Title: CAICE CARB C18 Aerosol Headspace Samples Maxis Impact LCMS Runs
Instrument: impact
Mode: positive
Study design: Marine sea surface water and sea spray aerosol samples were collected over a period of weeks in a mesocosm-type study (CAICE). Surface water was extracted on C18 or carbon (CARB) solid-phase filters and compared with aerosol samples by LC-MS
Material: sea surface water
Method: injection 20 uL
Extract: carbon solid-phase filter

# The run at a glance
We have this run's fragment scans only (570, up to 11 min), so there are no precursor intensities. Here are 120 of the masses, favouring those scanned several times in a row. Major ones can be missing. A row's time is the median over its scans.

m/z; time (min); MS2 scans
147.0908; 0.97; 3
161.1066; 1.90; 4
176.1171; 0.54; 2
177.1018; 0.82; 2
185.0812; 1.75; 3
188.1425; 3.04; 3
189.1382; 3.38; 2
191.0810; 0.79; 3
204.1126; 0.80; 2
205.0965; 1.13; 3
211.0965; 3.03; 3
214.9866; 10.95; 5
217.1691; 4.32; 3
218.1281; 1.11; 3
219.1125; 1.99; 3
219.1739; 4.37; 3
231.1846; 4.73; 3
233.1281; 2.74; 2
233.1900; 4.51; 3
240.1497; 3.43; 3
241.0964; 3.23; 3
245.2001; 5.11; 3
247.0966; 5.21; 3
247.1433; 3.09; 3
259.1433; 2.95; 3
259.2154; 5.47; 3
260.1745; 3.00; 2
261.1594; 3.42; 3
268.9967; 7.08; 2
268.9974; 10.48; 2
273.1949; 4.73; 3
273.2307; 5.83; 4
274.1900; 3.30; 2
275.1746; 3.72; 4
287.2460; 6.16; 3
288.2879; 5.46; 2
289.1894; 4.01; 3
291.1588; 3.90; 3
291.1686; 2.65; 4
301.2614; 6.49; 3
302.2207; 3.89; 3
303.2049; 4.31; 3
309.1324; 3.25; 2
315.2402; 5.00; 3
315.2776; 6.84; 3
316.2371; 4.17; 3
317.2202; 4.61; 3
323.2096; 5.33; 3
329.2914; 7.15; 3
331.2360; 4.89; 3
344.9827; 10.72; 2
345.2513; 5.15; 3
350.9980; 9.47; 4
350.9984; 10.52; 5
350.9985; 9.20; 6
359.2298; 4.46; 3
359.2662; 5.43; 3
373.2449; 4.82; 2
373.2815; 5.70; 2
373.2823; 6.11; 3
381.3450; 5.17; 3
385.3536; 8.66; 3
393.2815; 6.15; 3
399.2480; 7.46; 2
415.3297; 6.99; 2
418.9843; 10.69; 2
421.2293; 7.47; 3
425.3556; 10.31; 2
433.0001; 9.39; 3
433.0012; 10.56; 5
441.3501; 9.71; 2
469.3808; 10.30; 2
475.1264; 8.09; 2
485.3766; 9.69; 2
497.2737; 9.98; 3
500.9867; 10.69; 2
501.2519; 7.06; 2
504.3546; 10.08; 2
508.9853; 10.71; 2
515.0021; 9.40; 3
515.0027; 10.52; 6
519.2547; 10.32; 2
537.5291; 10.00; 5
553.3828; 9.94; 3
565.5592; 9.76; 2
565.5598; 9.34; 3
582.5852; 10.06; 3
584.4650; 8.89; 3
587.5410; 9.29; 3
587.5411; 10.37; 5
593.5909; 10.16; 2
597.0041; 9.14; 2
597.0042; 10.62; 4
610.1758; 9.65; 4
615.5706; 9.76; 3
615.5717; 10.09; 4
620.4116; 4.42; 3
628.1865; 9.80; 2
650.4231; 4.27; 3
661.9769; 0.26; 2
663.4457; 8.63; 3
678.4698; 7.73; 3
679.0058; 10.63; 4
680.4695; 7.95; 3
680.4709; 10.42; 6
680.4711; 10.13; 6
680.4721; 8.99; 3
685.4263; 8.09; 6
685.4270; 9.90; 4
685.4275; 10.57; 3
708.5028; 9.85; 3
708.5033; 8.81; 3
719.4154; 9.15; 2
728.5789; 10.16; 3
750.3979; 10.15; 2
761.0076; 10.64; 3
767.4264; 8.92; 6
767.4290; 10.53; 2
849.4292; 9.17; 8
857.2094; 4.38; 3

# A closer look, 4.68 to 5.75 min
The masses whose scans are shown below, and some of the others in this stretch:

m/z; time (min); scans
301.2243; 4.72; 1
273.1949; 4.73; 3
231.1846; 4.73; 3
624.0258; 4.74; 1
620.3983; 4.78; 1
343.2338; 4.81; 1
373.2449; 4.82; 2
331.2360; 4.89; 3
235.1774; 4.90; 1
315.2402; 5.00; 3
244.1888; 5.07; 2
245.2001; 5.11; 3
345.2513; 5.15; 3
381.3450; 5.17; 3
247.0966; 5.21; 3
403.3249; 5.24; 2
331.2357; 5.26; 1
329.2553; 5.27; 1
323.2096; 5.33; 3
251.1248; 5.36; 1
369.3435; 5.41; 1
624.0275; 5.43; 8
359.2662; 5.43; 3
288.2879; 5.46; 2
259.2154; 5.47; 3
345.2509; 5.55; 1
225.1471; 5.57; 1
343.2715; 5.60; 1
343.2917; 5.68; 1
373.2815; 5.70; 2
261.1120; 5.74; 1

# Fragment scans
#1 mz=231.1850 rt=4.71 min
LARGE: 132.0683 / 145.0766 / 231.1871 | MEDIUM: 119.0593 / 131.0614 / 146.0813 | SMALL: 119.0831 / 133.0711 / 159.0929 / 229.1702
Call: Tentatively 2-octyl-1H-benzimidazole, CCCCCCCCc1nc2ccccc2[nH]1 (C15H22N2, [M+H]+). (p = 0.65).
Structure candidates for C15H22N2 [M+H]+, most likely first: 2-octyl-1H-benzimidazole, CCCCCCCCc1nc2ccccc2[nH]1 (65%); none of these (35%)
Assigned peaks: 119.0593 = C7H7N2+; 131.0614 = C8H7N2+; 145.0766 = C9H9N2+ (C6H14 lost); 159.0929 = C10H11N2+ (C5H12 lost); 231.1871 = C15H23N2+ (precursor)

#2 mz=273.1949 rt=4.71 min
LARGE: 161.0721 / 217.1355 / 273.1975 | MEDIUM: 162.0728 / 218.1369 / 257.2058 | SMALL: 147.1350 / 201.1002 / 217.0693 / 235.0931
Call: Precursor loses C4H8 to 217.1355. Ranked ion formulas (unconfirmed): C17H25N2O+ 0.33. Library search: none.

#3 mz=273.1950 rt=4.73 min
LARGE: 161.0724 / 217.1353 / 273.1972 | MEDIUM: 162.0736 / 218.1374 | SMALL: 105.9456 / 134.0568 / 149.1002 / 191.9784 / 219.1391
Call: Precursor loses C4H8 to 217.1353. Ranked ion formulas (unconfirmed): C17H25N2O+ 0.51. If right, neutral C17H24N2O, [M+H]+. Under C17H25N2O+: assigned ions: 217.1353 C13H17N2O+, 161.0724 C9H9N2O+. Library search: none.

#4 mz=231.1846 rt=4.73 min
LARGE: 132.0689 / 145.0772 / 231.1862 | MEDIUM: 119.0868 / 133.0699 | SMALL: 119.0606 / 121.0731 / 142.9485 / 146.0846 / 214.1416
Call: Ion formula probably C15H23N2+. (p = 0.60).
Structure candidates for C15H22N2 [M+H]+, most likely first: 2-octyl-1H-benzimidazole, CCCCCCCCc1nc2ccccc2[nH]1 (38%); none of these (62%)
Assigned peaks: 119.0606 = C7H7N2+; 119.0868 = C9H11+; 145.0772 = C9H9N2+ (C6H14 lost); 231.1862 = C15H23N2+ (precursor)

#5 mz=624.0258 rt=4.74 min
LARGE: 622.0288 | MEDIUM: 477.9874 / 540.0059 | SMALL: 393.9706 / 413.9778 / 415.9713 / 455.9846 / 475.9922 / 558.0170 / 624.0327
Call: Likely inorganic or metal-containing ion. A better scan would help confirm this. (p = 0.62)

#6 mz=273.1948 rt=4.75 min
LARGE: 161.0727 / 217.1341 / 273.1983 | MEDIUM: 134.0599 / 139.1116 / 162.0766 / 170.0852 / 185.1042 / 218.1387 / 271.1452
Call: Precursor loses C4H8 to 217.1341. Ranked ion formulas (unconfirmed): C17H25N2O+ 0.47. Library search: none.

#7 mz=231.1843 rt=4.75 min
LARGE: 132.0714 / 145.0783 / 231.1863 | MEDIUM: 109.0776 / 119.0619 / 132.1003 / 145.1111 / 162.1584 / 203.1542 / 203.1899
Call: Composition C15H23N2+; not identified further. A better scan would help confirm this.

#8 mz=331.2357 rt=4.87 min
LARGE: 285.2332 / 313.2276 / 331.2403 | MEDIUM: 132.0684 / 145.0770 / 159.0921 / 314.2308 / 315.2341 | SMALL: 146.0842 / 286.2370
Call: C20H31N2O2+; most likely C20H30N2O2 as [M+H]+. No structure assigned. (p = 0.92).
Structure candidates for C20H30N2O2 [M+H]+, most likely first: O=C(O)CCCCCCCCCCCCc1nc2ccccc2[nH]1 (in silico) (16%); none of these (84%)
Assigned peaks: 145.0770 = C9H9N2+; 159.0921 = C10H11N2+; 285.2332 = C19H29N2+ (CH2O2 lost); 313.2276 = C20H29N2O+ (H2O lost); 331.2403 = C20H31N2O2+ (precursor)

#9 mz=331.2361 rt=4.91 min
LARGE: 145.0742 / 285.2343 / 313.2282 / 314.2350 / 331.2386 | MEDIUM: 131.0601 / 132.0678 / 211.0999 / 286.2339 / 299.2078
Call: Ion formula probably C20H31N2O2+. (p = 0.73).
Assigned peaks: 131.0601 = C8H7N2+; 145.0742 = C9H9N2+; 285.2343 = C19H29N2+ (CH2O2 lost); 313.2282 = C20H29N2O+ (H2O lost); 331.2386 = C20H31N2O2+ (precursor)

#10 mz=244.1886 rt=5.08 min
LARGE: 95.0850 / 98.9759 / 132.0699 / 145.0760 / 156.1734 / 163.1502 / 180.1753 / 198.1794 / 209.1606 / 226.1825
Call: Ion formula probably C13H26NO3+. Much of the strong signal is not assigned to this ion.

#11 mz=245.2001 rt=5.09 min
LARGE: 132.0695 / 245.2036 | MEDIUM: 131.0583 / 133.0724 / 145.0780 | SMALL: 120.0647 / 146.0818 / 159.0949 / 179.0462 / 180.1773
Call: Ion formula probably C16H25N2+. A better scan would help confirm this.

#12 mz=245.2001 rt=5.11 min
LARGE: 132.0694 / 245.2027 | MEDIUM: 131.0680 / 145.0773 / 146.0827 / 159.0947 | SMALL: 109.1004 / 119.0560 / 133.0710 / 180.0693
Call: Ion formula probably C16H25N2+. (p = 0.60).
Structure candidates for C16H24N2 [M+H]+, most likely first: 2-nonyl-1H-benzimidazole, CCCCCCCCCc1nc2ccccc2[nH]1 (29%); 3-heptyl-1-methylindol-2-amine, CCCCCCCc1c(N)n(C)c2ccccc12 (4%); none of these (67%)
Assigned peaks: 109.1004 = C8H13+; 145.0773 = C9H9N2+; 245.2027 = C16H25N2+ (precursor)

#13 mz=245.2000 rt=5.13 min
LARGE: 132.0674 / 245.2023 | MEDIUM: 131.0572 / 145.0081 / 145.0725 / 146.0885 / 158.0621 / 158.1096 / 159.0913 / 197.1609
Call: C16H25N2+; most likely C16H24N2 as [M+H]+. No structure assigned.

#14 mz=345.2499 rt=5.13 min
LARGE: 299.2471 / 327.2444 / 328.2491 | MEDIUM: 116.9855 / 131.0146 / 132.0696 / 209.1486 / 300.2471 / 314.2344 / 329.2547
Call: C21H33N2O2+; most likely C21H32N2O2 as [M+H]+. No structure assigned. A better scan would help confirm this. (p = 0.73).
Assigned peaks: 299.2471 = C20H31N2+ (CH2O2 lost); 327.2444 = C21H31N2O+ (H2O lost)

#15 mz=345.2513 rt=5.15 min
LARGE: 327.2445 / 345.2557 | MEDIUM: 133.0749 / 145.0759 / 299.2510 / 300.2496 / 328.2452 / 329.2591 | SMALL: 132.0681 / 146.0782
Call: Ion formula probably C21H33N2O2+. (p = 0.62).
Assigned peaks: 133.0749 = C8H9N2+; 145.0759 = C9H9N2+; 299.2510 = C20H31N2+ (CH2O2 lost); 327.2445 = C21H31N2O+ (H2O lost); 345.2557 = C21H33N2O2+ (precursor)

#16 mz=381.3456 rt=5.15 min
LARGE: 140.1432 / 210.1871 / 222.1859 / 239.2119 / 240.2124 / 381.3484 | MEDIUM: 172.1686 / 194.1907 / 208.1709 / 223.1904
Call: Low-mass fragments fit 140.1432 C9H18N+. Ranked ion formulas (unconfirmed): C23H45N2O2+ 0.40. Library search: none.

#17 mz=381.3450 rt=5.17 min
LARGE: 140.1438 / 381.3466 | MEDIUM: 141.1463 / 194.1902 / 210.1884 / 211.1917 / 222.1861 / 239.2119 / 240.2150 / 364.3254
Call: Ion formula probably C23H45N2O2+. (p = 0.60).
Assigned peaks: 140.1438 = C9H18N+; 194.1902 = C13H24N+; 222.1861 = C14H24NO+; 239.2119 = C14H27N2O+; 364.3254 = C23H42NO2+ (NH3 lost); 381.3466 = C23H45N2O2+ (precursor)

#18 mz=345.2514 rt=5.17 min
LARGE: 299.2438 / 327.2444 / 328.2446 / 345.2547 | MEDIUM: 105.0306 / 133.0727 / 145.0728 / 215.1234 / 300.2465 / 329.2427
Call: Ion formula probably C21H33N2O2+.

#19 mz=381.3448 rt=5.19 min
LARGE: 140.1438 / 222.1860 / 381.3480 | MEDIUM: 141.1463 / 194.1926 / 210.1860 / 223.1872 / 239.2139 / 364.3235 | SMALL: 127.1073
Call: Low-mass fragments fit 140.1438 C9H18N+. Ranked ion formulas (unconfirmed): C23H45N2O2+ 0.38. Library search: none.

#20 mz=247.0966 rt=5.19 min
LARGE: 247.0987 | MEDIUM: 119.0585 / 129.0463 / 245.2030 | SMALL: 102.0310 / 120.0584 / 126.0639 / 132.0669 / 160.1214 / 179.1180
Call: Ion formula probably C15H11N4+. A better scan would help confirm this.

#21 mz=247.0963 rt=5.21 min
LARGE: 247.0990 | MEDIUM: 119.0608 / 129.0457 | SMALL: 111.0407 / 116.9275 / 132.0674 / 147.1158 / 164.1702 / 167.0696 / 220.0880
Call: Ion formula probably C15H11N4+. A better scan would help confirm this.

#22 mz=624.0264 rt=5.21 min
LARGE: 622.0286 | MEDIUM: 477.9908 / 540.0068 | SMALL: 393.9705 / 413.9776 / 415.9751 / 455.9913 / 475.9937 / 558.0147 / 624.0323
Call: Likely inorganic or metal-containing ion. A better scan would help confirm this. (p = 0.62)

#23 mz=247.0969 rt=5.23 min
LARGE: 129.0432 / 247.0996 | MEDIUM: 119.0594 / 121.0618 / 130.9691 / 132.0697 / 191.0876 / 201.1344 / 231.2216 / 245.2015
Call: Ion formula probably C15H11N4+. A better scan would help confirm this.

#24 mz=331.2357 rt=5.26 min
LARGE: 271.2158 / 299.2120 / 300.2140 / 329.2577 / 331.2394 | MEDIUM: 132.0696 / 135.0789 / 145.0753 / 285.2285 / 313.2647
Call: Precursor loses CH4O to 299.2120, C2H4O2 to 271.2158. No confident formula. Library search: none.

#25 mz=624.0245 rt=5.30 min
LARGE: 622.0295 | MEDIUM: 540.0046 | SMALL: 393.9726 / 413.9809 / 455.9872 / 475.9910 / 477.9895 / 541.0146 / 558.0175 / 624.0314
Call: Likely inorganic or metal-containing ion. A better scan would help confirm this. (p = 0.61)

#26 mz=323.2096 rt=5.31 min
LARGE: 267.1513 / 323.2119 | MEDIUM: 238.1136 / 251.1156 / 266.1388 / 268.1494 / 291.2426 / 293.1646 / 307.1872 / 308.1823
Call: Ion formula probably C21H27N2O+.

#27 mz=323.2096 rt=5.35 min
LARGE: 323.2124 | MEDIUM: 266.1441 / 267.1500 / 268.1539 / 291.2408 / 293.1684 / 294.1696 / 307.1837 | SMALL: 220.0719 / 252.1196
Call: C21H27N2O+; most likely C21H26N2O as [M+H]+. No structure assigned.

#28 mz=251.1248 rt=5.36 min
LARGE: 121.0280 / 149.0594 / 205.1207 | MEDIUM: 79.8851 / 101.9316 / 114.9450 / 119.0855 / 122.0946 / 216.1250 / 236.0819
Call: Ion formula probably C14H19O4+. (p = 0.58).
Assigned peaks: 119.0855 = C9H11+; 121.0280 = C7H5O2+; 149.0594 = C9H9O2+; 205.1207 = C13H17O2+ (CH2O2 lost)

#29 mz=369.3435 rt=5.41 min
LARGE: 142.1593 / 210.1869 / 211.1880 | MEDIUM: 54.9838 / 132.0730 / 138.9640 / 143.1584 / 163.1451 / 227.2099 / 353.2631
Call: Low-mass fragments fit 142.1593 C9H20N+. No confident formula. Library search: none.

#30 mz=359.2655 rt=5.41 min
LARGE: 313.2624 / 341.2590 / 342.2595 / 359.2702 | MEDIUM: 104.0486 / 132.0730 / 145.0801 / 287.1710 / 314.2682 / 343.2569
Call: Precursor loses H2O to 341.2590, CH2O2 to 313.2624. No confident formula. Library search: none.

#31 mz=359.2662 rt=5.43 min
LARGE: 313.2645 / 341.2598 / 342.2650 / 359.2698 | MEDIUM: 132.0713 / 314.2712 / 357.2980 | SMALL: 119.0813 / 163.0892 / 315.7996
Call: Precursor loses H2O to 341.2598, CH2O2 to 313.2645. Ranked ion formulas (unconfirmed): C22H35N2O2+ 0.47. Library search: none.

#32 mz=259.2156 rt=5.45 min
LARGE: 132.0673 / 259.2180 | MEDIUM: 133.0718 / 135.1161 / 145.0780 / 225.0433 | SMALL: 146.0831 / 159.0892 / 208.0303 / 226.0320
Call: Ion formula probably C17H27N2+. A better scan would help confirm this.

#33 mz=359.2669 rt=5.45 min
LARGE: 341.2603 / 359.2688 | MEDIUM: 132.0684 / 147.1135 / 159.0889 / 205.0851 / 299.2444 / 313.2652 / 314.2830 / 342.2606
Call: Ion formula probably C22H35N2O2+. (p = 0.57).
Assigned peaks: 147.1135 = C6H15N2O2+; 313.2652 = C21H33N2+ (CH2O2 lost); 341.2603 = C22H33N2O+ (H2O lost); 359.2688 = C22H35N2O2+ (precursor)

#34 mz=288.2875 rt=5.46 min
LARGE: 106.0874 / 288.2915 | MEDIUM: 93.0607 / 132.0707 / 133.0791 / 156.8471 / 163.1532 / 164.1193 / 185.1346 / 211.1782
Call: Ion formula probably C17H38NO2+. A better scan would help confirm this. Much of the strong signal is not assigned to this ion.

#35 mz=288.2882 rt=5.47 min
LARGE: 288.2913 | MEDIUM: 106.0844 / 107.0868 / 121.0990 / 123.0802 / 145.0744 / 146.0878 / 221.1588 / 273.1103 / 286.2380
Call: Composition C17H38NO2+; not identified further. A better scan would help confirm this.

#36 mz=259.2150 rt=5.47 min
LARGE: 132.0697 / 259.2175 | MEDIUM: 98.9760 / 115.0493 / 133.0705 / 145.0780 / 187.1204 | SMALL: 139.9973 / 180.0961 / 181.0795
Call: Ion formula probably C17H27N2+. A better scan would help confirm this.

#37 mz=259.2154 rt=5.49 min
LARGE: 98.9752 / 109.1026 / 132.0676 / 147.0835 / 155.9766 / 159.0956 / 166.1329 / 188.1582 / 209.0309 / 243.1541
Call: Ion formula probably C17H27N2+. A better scan would help confirm this. Much of the strong signal is not assigned to this ion.

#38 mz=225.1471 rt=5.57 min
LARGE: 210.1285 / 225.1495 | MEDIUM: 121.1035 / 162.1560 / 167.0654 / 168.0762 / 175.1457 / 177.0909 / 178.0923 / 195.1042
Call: Ion formula probably C13H21O3+. A better scan would help confirm this.

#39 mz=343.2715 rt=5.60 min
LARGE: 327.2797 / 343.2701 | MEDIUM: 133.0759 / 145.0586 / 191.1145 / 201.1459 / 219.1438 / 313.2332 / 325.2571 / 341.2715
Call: No confident formula. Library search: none.

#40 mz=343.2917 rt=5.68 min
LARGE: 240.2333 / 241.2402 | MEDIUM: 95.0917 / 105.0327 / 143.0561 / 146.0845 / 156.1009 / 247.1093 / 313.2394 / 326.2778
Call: Ion formula probably C19H39N2O3+. (p = 0.90).
Assigned peaks: 105.0327 = C7H5O+; 156.1009 = C8H14NO2+; 240.2333 = C15H30NO+

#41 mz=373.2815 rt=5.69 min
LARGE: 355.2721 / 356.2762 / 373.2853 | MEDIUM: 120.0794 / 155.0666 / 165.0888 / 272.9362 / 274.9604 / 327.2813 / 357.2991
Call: Ion formula probably C23H37N2O2+. (p = 0.60).
Assigned peaks: 120.0794 = C8H10N+; 327.2813 = C22H35N2+ (CH2O2 lost); 355.2721 = C23H35N2O+ (H2O lost); 373.2853 = C23H37N2O2+ (precursor)

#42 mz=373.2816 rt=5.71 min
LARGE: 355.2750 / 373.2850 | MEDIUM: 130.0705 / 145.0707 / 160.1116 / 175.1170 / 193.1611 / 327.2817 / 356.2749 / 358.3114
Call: Ion formula probably C23H37N2O2+.

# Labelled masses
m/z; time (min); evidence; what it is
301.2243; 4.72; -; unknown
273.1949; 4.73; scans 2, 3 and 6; unknown
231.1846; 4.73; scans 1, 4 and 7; tentatively 2-octyl-1H-benzimidazole, C15H22N2 [M+H]+
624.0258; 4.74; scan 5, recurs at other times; probably an inorganic or metal-containing ion (perhaps background, or a peak's tail)
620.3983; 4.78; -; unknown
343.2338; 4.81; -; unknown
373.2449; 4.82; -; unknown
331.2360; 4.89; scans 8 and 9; probably C20H30N2O2 [M+H]+
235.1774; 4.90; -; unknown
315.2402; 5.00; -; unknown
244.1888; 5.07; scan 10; tentatively C13H26NO3+ (the spectrum may be mixed)
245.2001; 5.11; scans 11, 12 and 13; probably C16H24N2 [M+H]+
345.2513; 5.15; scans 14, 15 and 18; probably C21H32N2O2 [M+H]+
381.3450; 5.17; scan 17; tentatively C23H45N2O2+
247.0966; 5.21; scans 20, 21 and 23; tentatively C15H11N4+
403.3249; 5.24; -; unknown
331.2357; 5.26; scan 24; unknown
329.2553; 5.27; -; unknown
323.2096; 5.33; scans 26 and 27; probably C21H26N2O [M+H]+
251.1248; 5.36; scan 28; tentatively C14H19O4+
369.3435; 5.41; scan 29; unknown
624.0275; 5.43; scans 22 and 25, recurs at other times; probably an inorganic or metal-containing ion (perhaps background, or a peak's tail)
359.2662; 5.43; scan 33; tentatively C22H35N2O2+
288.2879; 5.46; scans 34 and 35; tentatively C17H38NO2+ (the spectrum may be mixed)
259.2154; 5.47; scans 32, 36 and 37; tentatively C17H27N2+
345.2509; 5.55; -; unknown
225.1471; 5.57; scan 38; tentatively C13H21O3+
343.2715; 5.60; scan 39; unknown
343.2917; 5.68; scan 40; tentatively C19H39N2O3+
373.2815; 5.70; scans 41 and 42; tentatively C23H37N2O2+
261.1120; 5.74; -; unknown